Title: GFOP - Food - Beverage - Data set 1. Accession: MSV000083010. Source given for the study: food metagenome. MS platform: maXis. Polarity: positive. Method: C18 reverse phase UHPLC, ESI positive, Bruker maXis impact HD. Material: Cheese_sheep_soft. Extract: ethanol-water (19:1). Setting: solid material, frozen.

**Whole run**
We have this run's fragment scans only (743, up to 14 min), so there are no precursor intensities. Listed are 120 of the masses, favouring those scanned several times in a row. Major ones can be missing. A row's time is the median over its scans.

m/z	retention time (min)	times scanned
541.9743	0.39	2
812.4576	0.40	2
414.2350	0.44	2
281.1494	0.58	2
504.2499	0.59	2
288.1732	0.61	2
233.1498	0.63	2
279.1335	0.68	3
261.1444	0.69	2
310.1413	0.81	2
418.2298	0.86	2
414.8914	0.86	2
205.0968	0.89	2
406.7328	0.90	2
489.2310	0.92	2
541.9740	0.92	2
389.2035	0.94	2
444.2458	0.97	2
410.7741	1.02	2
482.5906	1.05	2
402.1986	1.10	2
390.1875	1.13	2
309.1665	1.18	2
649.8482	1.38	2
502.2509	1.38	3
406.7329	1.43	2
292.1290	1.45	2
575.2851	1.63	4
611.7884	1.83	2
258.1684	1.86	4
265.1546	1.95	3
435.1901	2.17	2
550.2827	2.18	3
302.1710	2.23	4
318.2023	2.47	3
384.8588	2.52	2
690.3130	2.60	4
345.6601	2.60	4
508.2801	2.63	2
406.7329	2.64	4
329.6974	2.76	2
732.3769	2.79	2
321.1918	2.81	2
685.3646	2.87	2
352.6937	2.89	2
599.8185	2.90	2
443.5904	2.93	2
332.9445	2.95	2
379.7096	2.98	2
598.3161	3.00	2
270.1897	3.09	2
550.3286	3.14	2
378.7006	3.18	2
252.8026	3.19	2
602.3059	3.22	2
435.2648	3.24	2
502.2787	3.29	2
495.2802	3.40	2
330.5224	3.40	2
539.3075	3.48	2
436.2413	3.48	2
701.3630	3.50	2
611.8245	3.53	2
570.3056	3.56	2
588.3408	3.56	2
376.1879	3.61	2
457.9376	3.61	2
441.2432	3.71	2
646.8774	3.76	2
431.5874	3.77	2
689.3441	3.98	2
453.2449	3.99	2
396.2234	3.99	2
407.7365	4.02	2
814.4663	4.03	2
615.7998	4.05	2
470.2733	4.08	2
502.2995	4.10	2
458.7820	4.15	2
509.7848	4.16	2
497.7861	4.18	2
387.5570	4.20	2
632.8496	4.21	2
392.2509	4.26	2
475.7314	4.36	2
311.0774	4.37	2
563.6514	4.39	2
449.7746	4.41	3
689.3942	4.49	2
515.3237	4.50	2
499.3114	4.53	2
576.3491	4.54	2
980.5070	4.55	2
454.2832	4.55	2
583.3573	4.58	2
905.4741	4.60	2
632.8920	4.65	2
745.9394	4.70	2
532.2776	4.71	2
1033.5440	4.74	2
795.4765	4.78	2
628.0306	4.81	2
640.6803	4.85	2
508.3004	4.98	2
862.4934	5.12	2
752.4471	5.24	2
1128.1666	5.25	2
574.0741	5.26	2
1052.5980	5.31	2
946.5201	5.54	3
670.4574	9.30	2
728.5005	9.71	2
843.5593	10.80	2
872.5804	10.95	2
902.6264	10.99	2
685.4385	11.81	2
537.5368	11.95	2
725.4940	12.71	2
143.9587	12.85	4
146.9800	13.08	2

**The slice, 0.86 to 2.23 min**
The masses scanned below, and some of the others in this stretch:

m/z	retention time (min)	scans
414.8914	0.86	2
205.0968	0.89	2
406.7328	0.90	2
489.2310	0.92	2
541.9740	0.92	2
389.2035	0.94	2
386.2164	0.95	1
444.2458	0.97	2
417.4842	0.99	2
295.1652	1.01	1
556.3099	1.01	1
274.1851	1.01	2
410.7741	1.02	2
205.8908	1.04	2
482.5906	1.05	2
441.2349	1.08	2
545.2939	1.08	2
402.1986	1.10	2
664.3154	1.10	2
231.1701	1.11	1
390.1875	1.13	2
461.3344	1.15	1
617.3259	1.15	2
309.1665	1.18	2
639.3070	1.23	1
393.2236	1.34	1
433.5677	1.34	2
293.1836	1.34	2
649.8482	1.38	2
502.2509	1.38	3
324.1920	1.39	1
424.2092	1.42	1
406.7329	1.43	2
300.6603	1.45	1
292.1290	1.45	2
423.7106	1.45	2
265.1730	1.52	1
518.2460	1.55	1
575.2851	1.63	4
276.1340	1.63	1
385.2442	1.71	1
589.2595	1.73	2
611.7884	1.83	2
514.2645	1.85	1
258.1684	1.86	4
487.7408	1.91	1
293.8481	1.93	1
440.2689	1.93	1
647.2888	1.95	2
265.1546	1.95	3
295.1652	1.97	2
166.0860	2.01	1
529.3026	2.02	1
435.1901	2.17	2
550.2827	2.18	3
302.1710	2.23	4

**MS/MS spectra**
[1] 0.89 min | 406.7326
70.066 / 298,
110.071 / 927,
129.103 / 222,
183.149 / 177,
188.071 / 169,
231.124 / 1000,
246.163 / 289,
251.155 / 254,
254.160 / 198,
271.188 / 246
Small ions: 129.103 C6H13N2O+. No formula scored well. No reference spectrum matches.

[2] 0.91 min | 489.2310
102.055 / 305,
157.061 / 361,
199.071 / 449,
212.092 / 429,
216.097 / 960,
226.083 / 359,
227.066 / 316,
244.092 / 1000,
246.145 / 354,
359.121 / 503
[M+H]+ of C19H32N6O9; a weak lead is CCC(C)C(NC(=O)C(CC(N)=O)NC(=O)C(CCC(=O)O)NC(=O)C(N)CC(N)=O)C(=O)O or something close to it.
Structure candidates for C19H32N6O9 [M+H]+, most likely first: CCC(C)C(NC(=O)C(CC(N)=O)NC(=O)C(CCC(=O)O)NC(=O)C(N)CC(N)=O)C(=O)O, p=0.25; CC(C)CC(NC(=O)C(CC(N)=O)NC(=O)C(CCC(=O)O)NC(=O)C(N)CC(N)=O)C(=O)O (in silico), p=0.08; none of these, p=0.67
Peak formulas, by exact mass: m/z 246.145 C10H20N3O4+; m/z 244.092 C9H14N3O5+; m/z 226.083 C9H12N3O4+; m/z 216.097 C8H14N3O4+; m/z 157.061 C6H9N2O3+; m/z 102.055 C4H8NO2+

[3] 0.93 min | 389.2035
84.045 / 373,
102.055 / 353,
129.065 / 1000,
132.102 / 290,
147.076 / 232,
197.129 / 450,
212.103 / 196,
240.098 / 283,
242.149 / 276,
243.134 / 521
[M+H]+ of C16H28N4O7; a weak lead is Glu-Gln-Leu, CC(C)CC(NC(=O)C(CCC(N)=O)NC(=O)C(N)CCC(=O)O)C(=O)O or something close to it. Likely class: Carboxylic acids and derivatives.
Structure candidates for C16H28N4O7 [M+H]+, most likely first: Glu-Gln-Leu, CC(C)CC(NC(=O)C(CCC(N)=O)NC(=O)C(N)CCC(=O)O)C(=O)O, p=0.24; Glu-Gln-Ile, CCC(C)C(NC(=O)C(CCC(N)=O)NC(=O)C(N)CCC(=O)O)C(=O)O, p=0.06; Gln-Glu-Leu, CC(C)CC(NC(=O)C(CCC(=O)O)NC(=O)C(N)CCC(N)=O)C(=O)O, p=0.03; none of these, p=0.67
Peak formulas, by exact mass: m/z 243.134 C11H19N2O4+ (loss of C5H10N2O3); m/z 242.149 C11H20N3O3+ (loss of C5H9NO4); m/z 240.098 C10H14N3O4+ (loss of C6H15NO3); m/z 212.103 C9H14N3O3+ (loss of C7H15NO4); m/z 197.129 C10H17N2O2+ (loss of C6H12N2O5); m/z 147.076 C5H11N2O3+; m/z 132.102 C6H14NO2+; m/z 129.065 C5H9N2O2+; m/z 102.055 C4H8NO2+; m/z 84.045 C4H6NO+

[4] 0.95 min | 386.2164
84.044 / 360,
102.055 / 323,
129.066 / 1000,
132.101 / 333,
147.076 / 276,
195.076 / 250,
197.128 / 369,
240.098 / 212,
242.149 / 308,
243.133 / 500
Small ions: 147.076 C5H11N2O3+, 129.066 C5H9N2O2+, 102.055 C4H8NO2+, 84.044 C4H6NO+. Often a marker: 84.044 (glutamate or glutamine fragment); isomers are possible. No formula scored well. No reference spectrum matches.

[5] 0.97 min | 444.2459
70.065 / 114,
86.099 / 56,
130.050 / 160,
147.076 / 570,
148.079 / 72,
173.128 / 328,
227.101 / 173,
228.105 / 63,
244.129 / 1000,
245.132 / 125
C19H34N5O7+; most likely C19H33N5O7 as [M+H]+. No structure assigned.
Structure candidates for C19H33N5O7 [M+H]+, most likely first: CCC(C)C(NC(=O)C(N)CO)C(=O)N1CCCC1C(=O)NC(CCC(N)=O)C(=O)O (in silico), p=0.13; CC(C)CC(NC(=O)C(N)CO)C(=O)N1CCCC1C(=O)NC(CCC(N)=O)C(=O)O (in silico), p=0.06; none of these, p=0.81
Peak formulas, by exact mass: m/z 244.129 C10H18N3O4+; m/z 173.128 C8H17N2O2+; m/z 147.076 C5H11N2O3+; m/z 130.050 C5H8NO3+; m/z 70.065 C4H8N+

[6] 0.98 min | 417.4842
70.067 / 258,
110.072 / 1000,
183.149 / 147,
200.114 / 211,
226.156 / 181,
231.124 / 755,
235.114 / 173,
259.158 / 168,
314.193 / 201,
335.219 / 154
No formula scored well. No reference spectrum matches.

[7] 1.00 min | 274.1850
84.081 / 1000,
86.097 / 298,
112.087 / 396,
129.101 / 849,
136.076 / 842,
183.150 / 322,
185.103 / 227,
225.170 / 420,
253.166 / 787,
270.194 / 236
Small ions: 86.097 C5H12N+, 84.081 C5H10N+. Often a marker: 86.097 (leucine or isoleucine immonium), 84.081 (lysine or pipecolate immonium); isomers are possible. No formula scored well. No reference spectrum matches.

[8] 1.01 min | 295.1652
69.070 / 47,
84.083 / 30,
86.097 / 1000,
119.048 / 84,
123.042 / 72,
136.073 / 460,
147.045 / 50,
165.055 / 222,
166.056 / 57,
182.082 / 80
[M+H]+ of C15H22N2O4; a weak lead is H-Leu-Tyr-OH, CC(C)CC(N)C(=O)NC(Cc1ccc(O)cc1)C(=O)O or something close to it. Likely class: Carboxylic acids and derivatives.
Peak formulas, by exact mass: m/z 182.082 C9H12NO3+ (loss of C6H11NO); m/z 165.055 C9H9O3+ (loss of C6H14N2O); m/z 147.045 C9H7O2+ (loss of C6H16N2O2); m/z 119.048 C8H7O+ (loss of C7H16N2O3); m/z 86.097 C5H12N+; m/z 69.070 C5H9+

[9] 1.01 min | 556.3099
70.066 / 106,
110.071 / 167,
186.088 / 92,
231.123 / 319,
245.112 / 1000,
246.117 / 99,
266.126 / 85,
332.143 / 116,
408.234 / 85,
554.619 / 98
Small ions: 110.071 C5H8N3+, 70.066 C4H8N+. Often a marker: 110.071 (histidine immonium); isomers are possible. No formula scored well. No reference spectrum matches.

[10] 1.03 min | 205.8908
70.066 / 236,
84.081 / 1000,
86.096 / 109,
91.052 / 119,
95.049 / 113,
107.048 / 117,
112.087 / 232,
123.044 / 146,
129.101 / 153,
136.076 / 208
No formula scored well. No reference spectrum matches.

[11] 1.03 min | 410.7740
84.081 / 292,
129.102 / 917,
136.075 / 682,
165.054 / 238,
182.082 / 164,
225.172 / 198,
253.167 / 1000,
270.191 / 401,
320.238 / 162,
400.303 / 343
Small ions: 129.102 C6H13N2O+, 84.081 C5H10N+. Often a marker: 84.081 (lysine or pipecolate immonium); isomers are possible. No formula scored well. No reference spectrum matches.

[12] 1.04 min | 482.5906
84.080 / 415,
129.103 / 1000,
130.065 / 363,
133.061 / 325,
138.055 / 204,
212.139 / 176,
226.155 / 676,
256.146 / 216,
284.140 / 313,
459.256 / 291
Small ions: 130.065 C9H8N+, 129.103 C6H13N2O+, 84.080 C5H10N+. Often a marker: 130.065 (indole methylene), 84.080 (lysine or pipecolate immonium); isomers are possible. No formula scored well. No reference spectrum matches.

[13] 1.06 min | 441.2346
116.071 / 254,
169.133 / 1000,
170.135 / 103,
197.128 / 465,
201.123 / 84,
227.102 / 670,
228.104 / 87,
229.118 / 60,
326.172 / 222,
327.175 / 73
C20H33N4O7+; most likely C20H32N4O7 as [M+H]+. No structure assigned. Likely class: Polypeptides.
Structure candidates for C20H32N4O7 [M+H]+, most likely first: CC(C)C(NC(=O)C1CCCN1)C(=O)NC(CCC(=O)O)C(=O)N1CCCC1C(=O)O (in silico), p=0.22; none of these, p=0.78
Peak formulas, by exact mass: m/z 229.118 C10H17N2O4+; m/z 227.102 C10H15N2O4+; m/z 201.123 C9H17N2O3+; m/z 197.128 C10H17N2O2+; m/z 169.133 C9H17N2O+; m/z 116.071 C5H10NO2+

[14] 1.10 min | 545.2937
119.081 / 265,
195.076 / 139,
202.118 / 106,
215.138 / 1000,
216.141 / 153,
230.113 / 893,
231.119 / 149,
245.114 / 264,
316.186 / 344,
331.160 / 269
C23H41N6O9+; most likely C23H40N6O9 as [M+H]+. No structure assigned. Likely class: Carboxylic acids and derivatives.
Structure candidates for C23H40N6O9 [M+H]+, most likely first: CC(C)C(NC(=O)C1CCCN1C(=O)C(NC(=O)C(CCC(N)=O)NC(=O)C(N)C(C)O)C(C)O)C(=O)O (in silico), p=0.22; none of these, p=0.78
Peak formulas, by exact mass: m/z 331.160 C13H23N4O6+; m/z 316.186 C14H26N3O5+; m/z 230.113 C9H16N3O4+; m/z 215.138 C10H19N2O3+; m/z 202.118 C8H16N3O3+; m/z 195.076 C9H11N2O3+; m/z 119.081 C4H11N2O2+

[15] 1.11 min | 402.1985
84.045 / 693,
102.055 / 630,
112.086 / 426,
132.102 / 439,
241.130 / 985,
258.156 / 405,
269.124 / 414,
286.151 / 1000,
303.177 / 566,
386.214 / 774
Small ions: 112.086 C5H10N3+, 102.055 C4H8NO2+, 84.045 C4H6NO+. Often a marker: 84.045 (glutamate or glutamine fragment); isomers are possible. No formula scored well. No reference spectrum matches.

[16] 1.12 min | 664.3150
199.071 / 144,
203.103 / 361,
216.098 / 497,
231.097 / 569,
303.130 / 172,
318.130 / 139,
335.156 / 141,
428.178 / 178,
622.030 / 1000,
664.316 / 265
C26H46N7O13+; most likely C26H45N7O13 as [M+H]+. No structure assigned. Likely class: Carboxylic acids and derivatives.
Structure candidates for C26H45N7O13 [M+H]+, most likely first: CC(C)CC(NC(=O)C(CO)NC(=O)C(CCC(N)=O)NC(=O)C(CO)NC(=O)C(CCC(=O)O)NC(=O)C(N)C(C)O)C(=O)O (in silico), p=0.13; none of these, p=0.87
Peak formulas, by exact mass: m/z 664.316 C26H46N7O13+ (precursor); m/z 335.156 C12H23N4O7+; m/z 199.071 C8H11N2O4+

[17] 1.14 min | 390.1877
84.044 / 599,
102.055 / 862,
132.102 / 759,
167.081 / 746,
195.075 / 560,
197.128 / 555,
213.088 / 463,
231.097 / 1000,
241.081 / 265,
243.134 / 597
[M+H]+ of C16H27N3O8; a weak lead is Glu-Glu-Ile, CCC(C)C(NC(=O)C(CCC(=O)O)NC(=O)C(N)CCC(=O)O)C(=O)O or something close to it.
Peak formulas, by exact mass: m/z 243.134 C11H19N2O4+ (loss of C5H9NO4); m/z 241.081 C10H13N2O5+ (loss of C6H15NO3); m/z 231.097 C9H15N2O5+ (loss of C7H13NO3); m/z 213.088 C9H13N2O4+ (loss of C7H15NO4); m/z 197.128 C10H17N2O2+ (loss of C6H11NO6); m/z 195.075 C9H11N2O3+ (loss of C7H17NO5); m/z 167.081 C8H11N2O2+; m/z 132.102 C6H14NO2+; m/z 102.055 C4H8NO2+; m/z 84.044 C4H6NO+

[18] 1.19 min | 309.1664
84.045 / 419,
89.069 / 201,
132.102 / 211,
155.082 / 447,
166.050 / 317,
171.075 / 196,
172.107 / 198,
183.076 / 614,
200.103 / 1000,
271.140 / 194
Small ions: 172.107 C7H14N3O2+, 132.102 C6H14NO2+, 84.045 C4H6NO+. Often a marker: 84.045 (glutamate or glutamine fragment); isomers are possible. Ranked ion formulas (unconfirmed): C12H25N2O7+, score 0.12. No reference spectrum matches.

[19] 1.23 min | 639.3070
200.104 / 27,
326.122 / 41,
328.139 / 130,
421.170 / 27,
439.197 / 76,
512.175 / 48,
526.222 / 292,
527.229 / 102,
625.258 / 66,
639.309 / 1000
C25H44N8NaO10+; most likely C25H44N8O10 as [M+Na]+. No structure assigned. This ion alone may not settle the call.
Peak formulas, by exact mass: m/z 639.309 C25H44N8NaO10+ (precursor); m/z 527.229 C21H36N4NaO10+ (loss of C4H8N4)

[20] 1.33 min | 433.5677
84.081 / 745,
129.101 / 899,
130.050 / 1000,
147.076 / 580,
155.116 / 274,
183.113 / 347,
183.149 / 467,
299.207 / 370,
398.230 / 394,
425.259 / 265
Small ions: 147.076 C5H11N2O3+, 130.050 C5H8NO3+, 84.081 C5H10N+. Often a marker: 84.081 (lysine or pipecolate immonium); isomers are possible. No formula scored well. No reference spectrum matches.

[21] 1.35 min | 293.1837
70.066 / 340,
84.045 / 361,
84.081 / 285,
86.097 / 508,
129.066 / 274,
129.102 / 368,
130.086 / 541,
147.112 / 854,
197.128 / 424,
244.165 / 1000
Small ions: 147.112 C6H15N2O2+, 129.066 C5H9N2O2+, 86.097 C5H12N+, 84.081 C5H10N+, 84.045 C4H6NO+, 70.066 C4H8N+. Often a marker: 86.097 (leucine or isoleucine immonium), 84.081 (lysine or pipecolate immonium), 84.045 (glutamate or glutamine fragment); isomers are possible. No formula scored well. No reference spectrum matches.

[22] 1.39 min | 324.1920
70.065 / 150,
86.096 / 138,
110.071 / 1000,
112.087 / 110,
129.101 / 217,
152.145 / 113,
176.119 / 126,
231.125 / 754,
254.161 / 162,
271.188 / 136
Small ions: 110.071 C5H8N3+, 86.096 C5H12N+, 70.065 C4H8N+. Often a marker: 110.071 (histidine immonium), 70.065 (proline immonium); isomers are possible. Ranked ion formulas (unconfirmed): C16H26N3O4+, score 0.28. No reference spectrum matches.

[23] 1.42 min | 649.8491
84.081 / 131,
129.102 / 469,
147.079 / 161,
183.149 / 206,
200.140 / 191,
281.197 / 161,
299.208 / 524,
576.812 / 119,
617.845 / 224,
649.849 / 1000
Small ions: 84.081 C5H10N+. Often a marker: 84.081 (lysine or pipecolate immonium); isomers are possible. No formula scored well. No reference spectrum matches.

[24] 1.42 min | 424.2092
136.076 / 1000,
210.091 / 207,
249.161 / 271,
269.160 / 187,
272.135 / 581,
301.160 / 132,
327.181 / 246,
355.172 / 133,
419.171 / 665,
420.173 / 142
C20H30N3O7+; most likely C20H29N3O7 as [M+H]+. No structure assigned. Likely class: Polypeptides. A better scan would help confirm this.
Structure candidates for C20H29N3O7 [M+H]+, most likely first: Tyr-Leu-Glu, CC(C)CC(NC(=O)C(N)Cc1ccc(O)cc1)C(=O)NC(CCC(=O)O)C(=O)O, p=0.08; Leu-Tyr-Glu, CC(C)CC(N)C(=O)NC(Cc1ccc(O)cc1)C(=O)NC(CCC(=O)O)C(=O)O, p=0.04; none of these, p=0.88
Peak formulas, by exact mass: m/z 327.181 C17H27O6+ (loss of C3H3N3O); m/z 272.135 C12H20N2O5+•; m/z 269.160 C11H25O7+ (loss of C9H5N3); m/z 249.161 C14H21N2O2+ (loss of C6H9NO5); m/z 210.091 C14H12NO+; m/z 136.076 C8H10NO+

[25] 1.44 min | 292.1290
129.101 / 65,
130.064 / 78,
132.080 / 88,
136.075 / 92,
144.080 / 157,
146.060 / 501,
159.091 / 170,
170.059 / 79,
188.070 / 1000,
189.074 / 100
[M+H]+ of C14H17N3O4; a weak lead is NC(CO)C(=O)NC(Cc1c[nH]c2ccccc12)C(=O)O or something close to it. Likely class: Carboxylic acids and derivatives.
Peak formulas, by exact mass: m/z 188.070 C11H10NO2+ (loss of C3H8N2O2); m/z 170.059 C11H8NO+ (loss of C3H10N2O3); m/z 159.091 C10H11N2+ (loss of C4H7NO4); m/z 146.060 C9H8NO+ (loss of C5H10N2O3); m/z 144.080 C10H10N+ (loss of C4H8N2O4); m/z 136.075 C8H10NO+ (loss of C6H8N2O3); m/z 132.080 C9H10N+ (loss of C5H8N2O4); m/z 130.064 C9H8N+ (loss of C5H10N2O4)

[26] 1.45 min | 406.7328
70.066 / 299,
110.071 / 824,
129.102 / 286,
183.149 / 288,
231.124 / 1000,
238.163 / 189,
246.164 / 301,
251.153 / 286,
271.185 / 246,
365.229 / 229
Small ions: 70.066 C4H8N+. Often a marker: 70.066 (proline immonium); isomers are possible. No formula scored well. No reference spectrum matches.

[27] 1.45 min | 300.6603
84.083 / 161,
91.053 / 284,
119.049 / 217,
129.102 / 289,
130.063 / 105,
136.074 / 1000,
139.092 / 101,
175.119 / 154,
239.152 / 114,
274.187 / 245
Small ions: 91.053 C7H7+. Often a marker: 91.053 (benzyl or tropylium); isomers are possible. No formula scored well. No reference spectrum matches.

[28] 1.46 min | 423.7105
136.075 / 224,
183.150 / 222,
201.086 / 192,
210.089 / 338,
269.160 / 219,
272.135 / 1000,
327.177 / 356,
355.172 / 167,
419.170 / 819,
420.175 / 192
No formula scored well. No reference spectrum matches.

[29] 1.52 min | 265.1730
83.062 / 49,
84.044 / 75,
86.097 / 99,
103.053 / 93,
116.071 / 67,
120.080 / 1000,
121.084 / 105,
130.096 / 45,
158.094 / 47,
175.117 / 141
Small ions: 120.080 C8H10N+, 103.053 C8H7+, 86.097 C5H12N+. Often a marker: 120.080 (phenylalanine immonium); isomers are possible. Ranked ion formulas (unconfirmed): C15H25N2S+, score 0.16. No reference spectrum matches.

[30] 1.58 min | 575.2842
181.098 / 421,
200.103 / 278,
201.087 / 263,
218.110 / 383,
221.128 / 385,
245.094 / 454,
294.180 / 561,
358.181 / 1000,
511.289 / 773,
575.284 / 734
No formula scored well. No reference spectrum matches.

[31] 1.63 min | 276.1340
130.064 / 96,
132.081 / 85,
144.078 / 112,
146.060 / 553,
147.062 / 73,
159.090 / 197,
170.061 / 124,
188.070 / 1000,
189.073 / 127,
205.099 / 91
Likely Alanyl-tryptophan, CC(N)C(=O)NC(Cc1c[nH]c2ccccc12)C(=O)O or a close isomer (C14H17N3O3, [M+H]+). Likely class: Carboxylic acids and derivatives.
Peak formulas, by exact mass: m/z 188.070 C11H10NO2+ (loss of C3H8N2O); m/z 159.090 C10H11N2+ (loss of C4H7NO3); m/z 146.060 C9H8NO+ (loss of C5H10N2O2); m/z 132.081 C9H10N+ (loss of C5H8N2O3); m/z 130.064 C9H8N+ (loss of C5H10N2O3)

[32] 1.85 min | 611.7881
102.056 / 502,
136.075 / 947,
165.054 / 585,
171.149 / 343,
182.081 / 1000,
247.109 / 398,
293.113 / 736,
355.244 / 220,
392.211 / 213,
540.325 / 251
Small ions: 102.056 C4H8NO2+. No formula scored well. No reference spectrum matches.

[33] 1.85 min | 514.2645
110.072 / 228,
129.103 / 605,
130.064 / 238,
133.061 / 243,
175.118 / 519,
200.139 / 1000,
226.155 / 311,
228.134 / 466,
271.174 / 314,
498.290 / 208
Small ions: 129.103 C6H13N2O+. No formula scored well. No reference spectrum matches.

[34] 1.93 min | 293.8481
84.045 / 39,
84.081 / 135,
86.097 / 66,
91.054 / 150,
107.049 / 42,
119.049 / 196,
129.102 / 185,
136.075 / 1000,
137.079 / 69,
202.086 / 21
Small ions: 91.054 C7H7+, 86.097 C5H12N+, 84.081 C5H10N+. No formula scored well. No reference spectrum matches.

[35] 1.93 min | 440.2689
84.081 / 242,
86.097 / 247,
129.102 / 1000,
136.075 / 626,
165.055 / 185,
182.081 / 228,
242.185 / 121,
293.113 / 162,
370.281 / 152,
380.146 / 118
Small ions: 86.097 C5H12N+, 84.081 C5H10N+. Often a marker: 86.097 (leucine or isoleucine immonium), 84.081 (lysine or pipecolate immonium); isomers are possible. No formula scored well. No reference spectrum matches.

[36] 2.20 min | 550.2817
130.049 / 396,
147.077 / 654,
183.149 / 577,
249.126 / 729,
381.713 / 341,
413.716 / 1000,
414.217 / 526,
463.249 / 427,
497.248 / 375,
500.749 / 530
Small ions: 130.049 C5H8NO3+. No formula scored well. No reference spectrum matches.

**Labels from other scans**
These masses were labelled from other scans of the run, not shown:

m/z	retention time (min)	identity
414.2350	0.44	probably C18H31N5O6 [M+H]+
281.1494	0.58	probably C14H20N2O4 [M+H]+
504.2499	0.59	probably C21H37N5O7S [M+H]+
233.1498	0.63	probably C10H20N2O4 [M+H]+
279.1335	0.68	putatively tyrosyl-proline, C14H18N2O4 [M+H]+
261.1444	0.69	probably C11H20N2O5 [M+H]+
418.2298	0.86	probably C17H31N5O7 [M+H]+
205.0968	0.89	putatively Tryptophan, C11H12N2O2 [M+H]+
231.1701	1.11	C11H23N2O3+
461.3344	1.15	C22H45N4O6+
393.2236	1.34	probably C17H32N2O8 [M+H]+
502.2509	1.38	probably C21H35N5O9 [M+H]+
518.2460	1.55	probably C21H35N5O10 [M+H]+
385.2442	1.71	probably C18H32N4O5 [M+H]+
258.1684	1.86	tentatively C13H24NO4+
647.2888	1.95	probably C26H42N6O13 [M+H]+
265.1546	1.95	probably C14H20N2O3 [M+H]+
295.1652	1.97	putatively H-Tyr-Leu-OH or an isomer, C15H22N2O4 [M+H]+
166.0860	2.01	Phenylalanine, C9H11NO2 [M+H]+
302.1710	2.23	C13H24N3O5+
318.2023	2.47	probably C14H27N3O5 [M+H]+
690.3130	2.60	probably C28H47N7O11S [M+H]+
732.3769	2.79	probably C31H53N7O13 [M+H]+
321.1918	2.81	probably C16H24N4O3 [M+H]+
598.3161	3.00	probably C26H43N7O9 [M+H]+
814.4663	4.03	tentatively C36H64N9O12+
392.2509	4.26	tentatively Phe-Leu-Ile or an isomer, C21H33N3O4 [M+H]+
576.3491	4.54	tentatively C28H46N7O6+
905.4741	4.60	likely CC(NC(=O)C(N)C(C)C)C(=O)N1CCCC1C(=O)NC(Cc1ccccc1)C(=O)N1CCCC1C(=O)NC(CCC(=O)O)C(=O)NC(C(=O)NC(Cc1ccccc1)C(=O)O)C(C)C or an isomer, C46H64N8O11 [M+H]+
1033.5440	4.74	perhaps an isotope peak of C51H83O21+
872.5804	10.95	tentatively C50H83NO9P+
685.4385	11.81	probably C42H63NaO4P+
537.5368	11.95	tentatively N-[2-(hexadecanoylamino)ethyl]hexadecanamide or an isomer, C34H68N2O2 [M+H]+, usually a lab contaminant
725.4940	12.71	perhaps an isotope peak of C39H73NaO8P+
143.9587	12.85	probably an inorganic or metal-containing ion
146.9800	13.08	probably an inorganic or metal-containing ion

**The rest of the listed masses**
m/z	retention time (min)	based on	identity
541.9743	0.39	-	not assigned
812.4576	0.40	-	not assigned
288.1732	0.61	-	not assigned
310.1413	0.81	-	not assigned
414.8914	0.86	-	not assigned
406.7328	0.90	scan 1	not assigned
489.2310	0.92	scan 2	tentatively CCC(C)C(NC(=O)C(CC(N)=O)NC(=O)C(CCC(=O)O)NC(=O)C(N)CC(N)=O)C(=O)O or an isomer, C19H32N6O9 [M+H]+
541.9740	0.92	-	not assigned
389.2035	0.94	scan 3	tentatively Glu-Gln-Leu or an isomer, C16H28N4O7 [M+H]+
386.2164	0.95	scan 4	not assigned
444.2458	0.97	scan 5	probably C19H33N5O7 [M+H]+
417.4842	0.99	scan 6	not assigned
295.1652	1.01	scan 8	tentatively H-Leu-Tyr-OH or an isomer, C15H22N2O4 [M+H]+
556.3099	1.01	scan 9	not assigned
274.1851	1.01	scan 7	not assigned
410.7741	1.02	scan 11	not assigned
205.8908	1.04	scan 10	not assigned
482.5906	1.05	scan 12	not assigned
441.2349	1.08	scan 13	probably C20H32N4O7 [M+H]+
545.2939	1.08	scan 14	probably C23H40N6O9 [M+H]+
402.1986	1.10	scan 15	not assigned
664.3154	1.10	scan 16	probably C26H45N7O13 [M+H]+
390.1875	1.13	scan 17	tentatively Glu-Glu-Ile or an isomer, C16H27N3O8 [M+H]+
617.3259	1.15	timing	probably [M+H]+ of the molecule that gives 639.3070 (C25H44N8O10)
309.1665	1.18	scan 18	not assigned
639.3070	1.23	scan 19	probably C25H44N8O10 [M+Na]+
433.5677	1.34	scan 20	not assigned
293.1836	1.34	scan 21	not assigned
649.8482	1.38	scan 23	not assigned
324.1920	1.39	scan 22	not assigned
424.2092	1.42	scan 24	probably C20H29N3O7 [M+H]+
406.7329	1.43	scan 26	not assigned
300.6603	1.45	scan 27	not assigned
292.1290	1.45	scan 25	tentatively NC(CO)C(=O)NC(Cc1c[nH]c2ccccc12)C(=O)O or an isomer, C14H17N3O4 [M+H]+
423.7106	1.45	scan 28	not assigned
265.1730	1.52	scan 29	not assigned
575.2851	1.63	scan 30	not assigned
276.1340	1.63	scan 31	likely Alanyl-tryptophan or an isomer, C14H17N3O3 [M+H]+
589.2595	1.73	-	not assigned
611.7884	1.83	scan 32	not assigned
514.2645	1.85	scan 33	not assigned
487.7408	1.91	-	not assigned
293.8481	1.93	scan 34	not assigned
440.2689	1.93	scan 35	not assigned
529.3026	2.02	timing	probably [2M+H]+ of the molecule that gives 265.1546 (C14H20N2O3)
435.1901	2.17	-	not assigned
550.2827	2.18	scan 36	not assigned
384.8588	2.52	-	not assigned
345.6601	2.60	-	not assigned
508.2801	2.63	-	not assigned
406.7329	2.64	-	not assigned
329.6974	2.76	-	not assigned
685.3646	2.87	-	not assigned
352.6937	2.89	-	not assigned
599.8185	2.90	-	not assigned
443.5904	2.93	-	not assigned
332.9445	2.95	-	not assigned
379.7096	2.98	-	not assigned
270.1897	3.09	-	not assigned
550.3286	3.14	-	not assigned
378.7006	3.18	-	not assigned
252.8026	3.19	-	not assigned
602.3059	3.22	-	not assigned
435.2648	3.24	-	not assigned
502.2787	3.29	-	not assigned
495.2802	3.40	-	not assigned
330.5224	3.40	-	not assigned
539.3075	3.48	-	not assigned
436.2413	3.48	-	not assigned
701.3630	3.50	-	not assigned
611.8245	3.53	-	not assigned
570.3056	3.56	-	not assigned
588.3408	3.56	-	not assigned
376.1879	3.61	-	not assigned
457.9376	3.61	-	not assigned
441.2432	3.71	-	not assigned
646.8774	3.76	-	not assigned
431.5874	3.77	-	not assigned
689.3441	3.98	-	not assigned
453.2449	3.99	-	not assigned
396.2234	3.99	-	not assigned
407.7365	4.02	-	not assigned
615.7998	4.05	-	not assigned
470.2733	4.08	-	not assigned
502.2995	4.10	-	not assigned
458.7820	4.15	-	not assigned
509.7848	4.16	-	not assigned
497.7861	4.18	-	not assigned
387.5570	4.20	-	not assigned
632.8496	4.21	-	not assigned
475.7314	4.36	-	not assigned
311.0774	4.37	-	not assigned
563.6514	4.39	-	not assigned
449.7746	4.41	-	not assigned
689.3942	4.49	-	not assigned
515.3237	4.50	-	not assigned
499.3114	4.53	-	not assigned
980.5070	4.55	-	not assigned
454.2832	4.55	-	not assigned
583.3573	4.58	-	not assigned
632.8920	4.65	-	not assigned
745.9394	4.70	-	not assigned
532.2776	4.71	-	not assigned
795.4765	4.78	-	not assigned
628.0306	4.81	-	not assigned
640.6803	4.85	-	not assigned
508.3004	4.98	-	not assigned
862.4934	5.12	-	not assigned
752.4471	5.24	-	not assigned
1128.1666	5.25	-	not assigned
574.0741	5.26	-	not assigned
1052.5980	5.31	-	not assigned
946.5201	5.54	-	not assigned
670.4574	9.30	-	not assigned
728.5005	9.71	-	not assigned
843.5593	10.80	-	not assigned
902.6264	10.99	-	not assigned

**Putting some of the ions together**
- At 1.23 min, 2 masses probably come from one molecule, C25H44N8O10: 639.3070 [M+Na]+ and 617.3259 [M+H]+.
- At 1.95 min, 2 masses probably come from one molecule, C14H20N2O3: 265.1546 [M+H]+ and 529.3026 [2M+H]+.